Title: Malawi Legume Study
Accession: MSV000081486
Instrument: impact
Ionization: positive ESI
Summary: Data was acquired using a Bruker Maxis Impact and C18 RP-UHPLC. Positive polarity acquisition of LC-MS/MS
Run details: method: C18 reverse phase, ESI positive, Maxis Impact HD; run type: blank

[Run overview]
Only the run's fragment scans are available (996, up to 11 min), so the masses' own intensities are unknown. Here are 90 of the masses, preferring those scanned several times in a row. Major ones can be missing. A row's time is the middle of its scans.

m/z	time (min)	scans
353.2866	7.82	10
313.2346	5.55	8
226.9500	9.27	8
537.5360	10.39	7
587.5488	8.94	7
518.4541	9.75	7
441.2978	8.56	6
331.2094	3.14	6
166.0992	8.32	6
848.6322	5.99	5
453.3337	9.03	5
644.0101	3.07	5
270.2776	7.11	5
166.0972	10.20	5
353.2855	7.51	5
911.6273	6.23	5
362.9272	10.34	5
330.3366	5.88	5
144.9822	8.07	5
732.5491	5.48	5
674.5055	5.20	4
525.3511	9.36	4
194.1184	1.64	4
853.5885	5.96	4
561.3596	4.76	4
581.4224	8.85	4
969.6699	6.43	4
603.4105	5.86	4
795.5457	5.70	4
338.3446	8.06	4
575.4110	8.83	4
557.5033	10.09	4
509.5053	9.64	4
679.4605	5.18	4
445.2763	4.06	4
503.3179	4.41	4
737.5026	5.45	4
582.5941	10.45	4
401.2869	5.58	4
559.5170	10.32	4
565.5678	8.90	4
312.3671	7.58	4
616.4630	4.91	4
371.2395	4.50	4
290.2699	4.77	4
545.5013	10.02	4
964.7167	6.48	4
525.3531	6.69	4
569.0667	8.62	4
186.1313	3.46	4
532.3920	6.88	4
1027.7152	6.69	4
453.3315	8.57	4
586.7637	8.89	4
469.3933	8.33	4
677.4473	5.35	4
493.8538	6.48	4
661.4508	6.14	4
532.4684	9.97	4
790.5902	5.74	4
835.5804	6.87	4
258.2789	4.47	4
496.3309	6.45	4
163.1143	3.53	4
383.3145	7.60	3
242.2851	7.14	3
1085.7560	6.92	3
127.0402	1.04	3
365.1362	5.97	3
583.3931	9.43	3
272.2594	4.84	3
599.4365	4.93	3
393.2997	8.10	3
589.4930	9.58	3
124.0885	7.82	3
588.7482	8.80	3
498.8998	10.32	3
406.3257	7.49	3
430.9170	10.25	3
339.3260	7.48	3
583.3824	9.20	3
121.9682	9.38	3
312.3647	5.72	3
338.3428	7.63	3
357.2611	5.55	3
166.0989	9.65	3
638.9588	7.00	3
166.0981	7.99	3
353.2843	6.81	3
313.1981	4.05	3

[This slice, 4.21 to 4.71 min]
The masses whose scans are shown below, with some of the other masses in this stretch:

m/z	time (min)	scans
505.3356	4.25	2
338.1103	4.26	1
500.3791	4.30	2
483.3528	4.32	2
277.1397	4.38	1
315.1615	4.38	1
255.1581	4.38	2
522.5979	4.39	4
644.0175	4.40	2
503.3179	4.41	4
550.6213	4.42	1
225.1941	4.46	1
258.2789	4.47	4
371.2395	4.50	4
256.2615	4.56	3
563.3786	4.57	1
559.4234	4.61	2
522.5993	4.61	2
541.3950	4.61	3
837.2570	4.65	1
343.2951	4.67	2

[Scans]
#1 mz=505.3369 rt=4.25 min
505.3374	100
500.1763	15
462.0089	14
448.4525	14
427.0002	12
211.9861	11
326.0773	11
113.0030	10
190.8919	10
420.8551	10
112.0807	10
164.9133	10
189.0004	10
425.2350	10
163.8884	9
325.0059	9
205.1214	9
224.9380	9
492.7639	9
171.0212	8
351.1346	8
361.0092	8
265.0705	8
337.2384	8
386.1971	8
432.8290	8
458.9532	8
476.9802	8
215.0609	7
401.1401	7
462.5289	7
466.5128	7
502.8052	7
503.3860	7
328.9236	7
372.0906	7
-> Ion formula C24H50NaO9+; adduct and structure open. This ion alone may not settle the call.

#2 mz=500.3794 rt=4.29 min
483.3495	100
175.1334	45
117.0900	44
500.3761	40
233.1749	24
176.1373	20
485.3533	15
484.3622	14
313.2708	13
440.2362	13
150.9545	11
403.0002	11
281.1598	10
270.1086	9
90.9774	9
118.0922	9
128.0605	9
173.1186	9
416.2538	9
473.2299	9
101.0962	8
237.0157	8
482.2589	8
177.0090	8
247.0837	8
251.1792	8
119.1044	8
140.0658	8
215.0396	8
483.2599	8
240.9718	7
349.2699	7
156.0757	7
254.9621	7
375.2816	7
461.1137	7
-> [M+NH4]+ of C24H50O9; a weak lead is PPG (8), CC(O)COC(C)COC(C)COC(C)COC(C)COC(C)COC(C)COC(C)CO or something close to it. (p = 0.57).
Possible structures for C24H50O9 [M+NH4]+ (probability):
  PPG (8), CC(O)COC(C)COC(C)COC(C)COC(C)COC(C)COC(C)COC(C)CO: 43%
  something else: 57%
Fragment ions:
  101.0962: C6H13O+
  117.0900: C6H13O2+
  173.1186: C9H17O3+
  175.1334: C9H19O3+
  215.0396: C5H11O9+
  233.1749: C12H25O4+
  251.1792: C19H23+
  483.3495: C24H51O9+ loss of NH3
  500.3761: C24H54NO9+ precursor

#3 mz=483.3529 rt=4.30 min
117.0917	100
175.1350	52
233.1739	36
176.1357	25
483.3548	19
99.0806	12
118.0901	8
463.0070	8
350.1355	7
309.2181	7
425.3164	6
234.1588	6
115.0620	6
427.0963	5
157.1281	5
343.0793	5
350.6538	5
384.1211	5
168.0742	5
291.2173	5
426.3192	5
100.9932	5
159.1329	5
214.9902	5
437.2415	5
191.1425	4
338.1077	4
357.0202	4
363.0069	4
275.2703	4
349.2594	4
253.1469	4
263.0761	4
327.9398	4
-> Comes out with scan 2, and the two masses fit one molecule, C24H50O9, as [M+NH4]+ there and [M+H]+ here. [M+H]+ of C24H50O9, probably PPG (8), CC(O)COC(C)COC(C)COC(C)COC(C)COC(C)COC(C)COC(C)CO. (p = 0.85). Likely class: Organooxygen compounds.
Possible structures for C24H50O9 [M+H]+ (probability):
  PPG (8), CC(O)COC(C)COC(C)COC(C)COC(C)COC(C)COC(C)COC(C)CO: 85%
  CC(O)COC(C)COC(C)COC(C)COCC(C)OCC(C)OCC(C)OCC(C)O: 4%
  something else: 11%
Fragment ions:
  99.0806: C6H11O+
  117.0917: C6H13O2+
  191.1425: C13H19O+
  233.1739: C12H25O4+
  291.2173: C15H31O5+
  349.2594: C18H37O6+
  483.3548: C24H51O9+ precursor

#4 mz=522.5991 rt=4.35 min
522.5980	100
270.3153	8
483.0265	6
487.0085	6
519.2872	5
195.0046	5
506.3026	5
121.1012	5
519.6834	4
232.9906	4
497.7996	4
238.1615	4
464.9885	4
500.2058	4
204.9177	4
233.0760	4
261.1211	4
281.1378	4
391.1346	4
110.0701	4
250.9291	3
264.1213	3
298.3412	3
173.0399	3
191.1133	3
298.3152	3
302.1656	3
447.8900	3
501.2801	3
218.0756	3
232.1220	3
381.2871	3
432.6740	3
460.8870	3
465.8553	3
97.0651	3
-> Ion formula probably C36H76N+.

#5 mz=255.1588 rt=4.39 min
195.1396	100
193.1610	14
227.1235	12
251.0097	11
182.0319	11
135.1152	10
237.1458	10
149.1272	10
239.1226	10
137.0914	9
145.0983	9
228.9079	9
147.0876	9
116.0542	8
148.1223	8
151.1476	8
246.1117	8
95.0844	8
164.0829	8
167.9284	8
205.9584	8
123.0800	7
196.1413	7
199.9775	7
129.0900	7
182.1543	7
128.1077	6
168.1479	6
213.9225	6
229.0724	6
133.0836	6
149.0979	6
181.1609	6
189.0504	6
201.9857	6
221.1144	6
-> Ion formula probably C12H24NaO4+. This scan alone may not settle the call. (p = 0.83).
Fragment ions:
  123.0800: C8H11O+
  129.0900: C7H13O2+
  151.1476: C11H19+
  195.1396: C12H19O2+
  237.1458: C12H22NaO3+ loss of H2O

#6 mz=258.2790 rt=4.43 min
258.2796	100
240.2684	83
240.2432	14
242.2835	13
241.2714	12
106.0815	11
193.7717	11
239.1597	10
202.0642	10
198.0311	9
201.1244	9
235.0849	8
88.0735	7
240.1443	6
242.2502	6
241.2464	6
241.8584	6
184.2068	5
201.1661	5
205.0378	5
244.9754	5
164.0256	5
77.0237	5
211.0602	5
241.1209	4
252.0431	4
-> Ion C16H36NO+, likely [M+H]+ of C16H35NO; structure open. (p = 0.74).
Fragment ions:
  184.2068: C12H26N+ loss of C4H10O
  240.2684: C16H34N+ loss of H2O
  258.2796: C16H36NO+ precursor

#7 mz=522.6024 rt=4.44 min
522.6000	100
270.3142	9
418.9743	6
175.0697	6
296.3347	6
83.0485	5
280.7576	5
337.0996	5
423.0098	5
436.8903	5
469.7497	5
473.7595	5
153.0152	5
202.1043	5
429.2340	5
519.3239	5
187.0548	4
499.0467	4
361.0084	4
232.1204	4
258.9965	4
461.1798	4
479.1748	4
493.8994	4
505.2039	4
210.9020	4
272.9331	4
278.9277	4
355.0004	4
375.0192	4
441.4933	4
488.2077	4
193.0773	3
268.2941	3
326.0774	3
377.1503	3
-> Ion formula probably C36H76N+. This scan alone may not settle the call.

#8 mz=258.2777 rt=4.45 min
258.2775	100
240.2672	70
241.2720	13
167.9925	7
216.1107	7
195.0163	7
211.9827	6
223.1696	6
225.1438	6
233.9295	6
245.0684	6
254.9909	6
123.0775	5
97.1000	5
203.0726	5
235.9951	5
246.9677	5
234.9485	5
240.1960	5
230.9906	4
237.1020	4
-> Ion C16H36NO+, likely [M+H]+ of C16H35NO; structure open. This scan alone may not settle the call. (p = 0.82).
Possible structures for C16H35NO [M+H]+ (probability):
  1-aminohexadecan-2-ol, CCCCCCCCCCCCCCC(O)CN: 16%
  something else: 84%
Fragment ions:
  97.1000: C7H13+
  240.2672: C16H34N+ loss of H2O
  258.2775: C16H36NO+ precursor

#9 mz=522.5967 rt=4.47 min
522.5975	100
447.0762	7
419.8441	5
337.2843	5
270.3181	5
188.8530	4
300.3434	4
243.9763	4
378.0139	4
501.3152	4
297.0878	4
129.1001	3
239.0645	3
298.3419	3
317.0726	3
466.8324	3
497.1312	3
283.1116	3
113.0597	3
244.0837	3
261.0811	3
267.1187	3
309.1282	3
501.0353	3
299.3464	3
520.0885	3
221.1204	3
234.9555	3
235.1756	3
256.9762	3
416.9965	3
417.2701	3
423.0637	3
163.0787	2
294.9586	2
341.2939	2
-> Ion formula probably C36H76N+.

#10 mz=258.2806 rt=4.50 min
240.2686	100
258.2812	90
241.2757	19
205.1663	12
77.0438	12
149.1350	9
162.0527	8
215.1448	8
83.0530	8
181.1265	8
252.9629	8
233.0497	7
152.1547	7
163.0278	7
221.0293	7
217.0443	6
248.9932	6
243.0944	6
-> Ion formula probably C16H36NO+. (p = 0.59).
Fragment ions:
  240.2686: C16H34N+ loss of H2O
  258.2812: C16H36NO+ precursor

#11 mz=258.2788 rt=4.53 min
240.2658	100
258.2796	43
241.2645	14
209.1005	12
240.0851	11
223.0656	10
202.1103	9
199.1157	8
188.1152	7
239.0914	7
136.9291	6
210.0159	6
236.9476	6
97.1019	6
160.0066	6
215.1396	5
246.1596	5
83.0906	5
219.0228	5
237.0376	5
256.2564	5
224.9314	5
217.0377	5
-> Ion formula probably C16H36NO+.

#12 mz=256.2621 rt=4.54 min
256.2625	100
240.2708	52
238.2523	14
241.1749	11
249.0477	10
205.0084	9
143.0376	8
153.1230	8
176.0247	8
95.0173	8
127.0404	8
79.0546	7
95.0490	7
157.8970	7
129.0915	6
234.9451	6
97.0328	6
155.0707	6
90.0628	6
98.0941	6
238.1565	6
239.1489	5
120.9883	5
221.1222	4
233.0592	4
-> Ion formula C16H34NO+; adduct and structure open. This scan alone may not settle the call.

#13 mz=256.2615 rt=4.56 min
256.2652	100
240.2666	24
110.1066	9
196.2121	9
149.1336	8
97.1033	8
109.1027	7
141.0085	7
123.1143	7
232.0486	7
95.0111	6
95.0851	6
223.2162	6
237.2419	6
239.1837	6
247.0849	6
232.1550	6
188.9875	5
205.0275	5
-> Ion formula probably C16H34NO+. This scan alone may not settle the call.

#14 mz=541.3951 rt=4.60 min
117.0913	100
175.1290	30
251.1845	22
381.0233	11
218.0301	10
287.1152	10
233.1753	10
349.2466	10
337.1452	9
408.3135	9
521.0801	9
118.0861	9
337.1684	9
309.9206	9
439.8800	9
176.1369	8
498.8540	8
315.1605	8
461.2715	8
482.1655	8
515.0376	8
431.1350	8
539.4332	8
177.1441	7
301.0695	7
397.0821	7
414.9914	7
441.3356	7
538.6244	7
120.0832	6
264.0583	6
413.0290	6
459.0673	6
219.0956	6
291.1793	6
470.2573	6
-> [M+H]+ of C27H56O10, probably PPG (9), CC(O)COC(C)COC(C)COC(C)COC(C)COC(C)COC(C)COC(C)COC(C)CO. (p = 0.85). Likely class: Organooxygen compounds.
Possible structures for C27H56O10 [M+H]+ (probability):
  PPG (9), CC(O)COC(C)COC(C)COC(C)COC(C)COC(C)COC(C)COC(C)COC(C)CO: 85%
  something else: 15%
Fragment ions:
  117.0913: C6H13O2+
  233.1753: C12H25O4+
  251.1845: C12H27O5+
  291.1793: C14H27O6+

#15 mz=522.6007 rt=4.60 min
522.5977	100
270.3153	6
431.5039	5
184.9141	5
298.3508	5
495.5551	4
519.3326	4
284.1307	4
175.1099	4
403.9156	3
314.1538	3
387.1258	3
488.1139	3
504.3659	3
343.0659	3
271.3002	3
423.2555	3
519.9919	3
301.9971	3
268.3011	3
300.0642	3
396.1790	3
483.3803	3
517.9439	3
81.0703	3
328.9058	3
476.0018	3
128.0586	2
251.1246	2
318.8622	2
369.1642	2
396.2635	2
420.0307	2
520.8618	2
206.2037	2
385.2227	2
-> Ion formula probably C36H76N+. This scan alone may not settle the call.

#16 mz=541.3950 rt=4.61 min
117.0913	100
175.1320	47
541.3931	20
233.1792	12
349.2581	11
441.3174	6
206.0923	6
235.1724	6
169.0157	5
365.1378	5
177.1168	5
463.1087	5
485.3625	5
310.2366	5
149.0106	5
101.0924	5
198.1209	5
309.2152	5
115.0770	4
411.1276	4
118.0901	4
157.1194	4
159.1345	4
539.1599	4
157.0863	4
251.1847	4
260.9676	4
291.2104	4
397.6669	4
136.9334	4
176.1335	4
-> [M+H]+ of C27H56O10, probably PPG (9), CC(O)COC(C)COC(C)COC(C)COC(C)COC(C)COC(C)COC(C)COC(C)CO. (p = 0.85). Likely class: Organooxygen compounds.
Possible structures for C27H56O10 [M+H]+ (probability):
  PPG (9), CC(O)COC(C)COC(C)COC(C)COC(C)COC(C)COC(C)COC(C)COC(C)CO: 85%
  something else: 15%
Fragment ions:
  117.0913: C6H13O2+
  157.0863: C8H13O3+
  175.1320: C9H19O3+
  251.1847: C12H27O5+
  291.2104: C22H27+
  349.2581: C18H37O6+
  541.3931: C27H57O10+ precursor

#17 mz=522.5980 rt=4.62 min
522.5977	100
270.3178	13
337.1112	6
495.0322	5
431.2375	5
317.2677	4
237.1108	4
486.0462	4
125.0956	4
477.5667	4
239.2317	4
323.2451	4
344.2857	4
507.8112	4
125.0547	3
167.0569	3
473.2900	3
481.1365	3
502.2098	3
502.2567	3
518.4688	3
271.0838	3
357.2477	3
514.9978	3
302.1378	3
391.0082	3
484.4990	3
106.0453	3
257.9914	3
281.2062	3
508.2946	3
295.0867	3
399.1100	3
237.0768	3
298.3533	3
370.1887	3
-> Ion formula probably C36H76N+.

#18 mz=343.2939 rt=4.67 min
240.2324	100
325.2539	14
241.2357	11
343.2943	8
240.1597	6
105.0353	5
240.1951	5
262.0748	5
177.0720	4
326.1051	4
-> Ion formula C19H39N2O3+; adduct and structure open. This scan alone may not settle the call. (p = 0.96).
Fragment ions:
  240.1951: C14H26NO2+
  240.2324: C15H30NO+
  343.2943: C19H39N2O3+ precursor

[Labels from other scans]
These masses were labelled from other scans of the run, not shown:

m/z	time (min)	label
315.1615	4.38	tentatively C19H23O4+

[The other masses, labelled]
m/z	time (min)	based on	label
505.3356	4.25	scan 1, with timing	probably [M+Na]+ of the molecule that gives 483.3528 (likely PPG (8)), usually a lab contaminant
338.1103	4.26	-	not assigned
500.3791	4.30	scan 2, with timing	probably [M+NH4]+ of the molecule that gives 483.3528 (likely PPG (8)), usually a lab contaminant
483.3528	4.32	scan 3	likely PPG (8), C24H50O9 [M+H]+, usually a lab contaminant
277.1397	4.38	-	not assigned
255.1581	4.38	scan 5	tentatively C12H24NaO4+
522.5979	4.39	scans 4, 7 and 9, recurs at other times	tentatively C36H76N+ (perhaps background, or a peak's tail)
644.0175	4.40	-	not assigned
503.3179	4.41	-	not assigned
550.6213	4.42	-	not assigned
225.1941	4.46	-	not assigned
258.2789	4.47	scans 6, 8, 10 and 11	probably C16H35NO [M+H]+
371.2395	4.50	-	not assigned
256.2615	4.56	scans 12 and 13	probably C16H34NO+
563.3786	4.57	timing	probably [M+Na]+ of the molecule that gives 541.3950 (likely PPG (9)), usually a lab contaminant
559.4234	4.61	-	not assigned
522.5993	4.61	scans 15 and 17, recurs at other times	tentatively C36H76N+ (perhaps background, or a peak's tail)
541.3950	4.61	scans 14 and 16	likely PPG (9), C27H56O10 [M+H]+, usually a lab contaminant
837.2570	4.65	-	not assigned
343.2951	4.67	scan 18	probably C19H39N2O3+

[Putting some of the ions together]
- At 4.32 min, 3 masses probably come from one molecule, likely PPG (8) (C24H50O9), usually a lab contaminant: 483.3528 [M+H]+, 505.3356 [M+Na]+ and 500.3791 [M+NH4]+.
- At 4.61 min, 2 masses probably come from one molecule, likely PPG (9) (C27H56O10), usually a lab contaminant: 541.3950 [M+H]+ and 563.3786 [M+Na]+.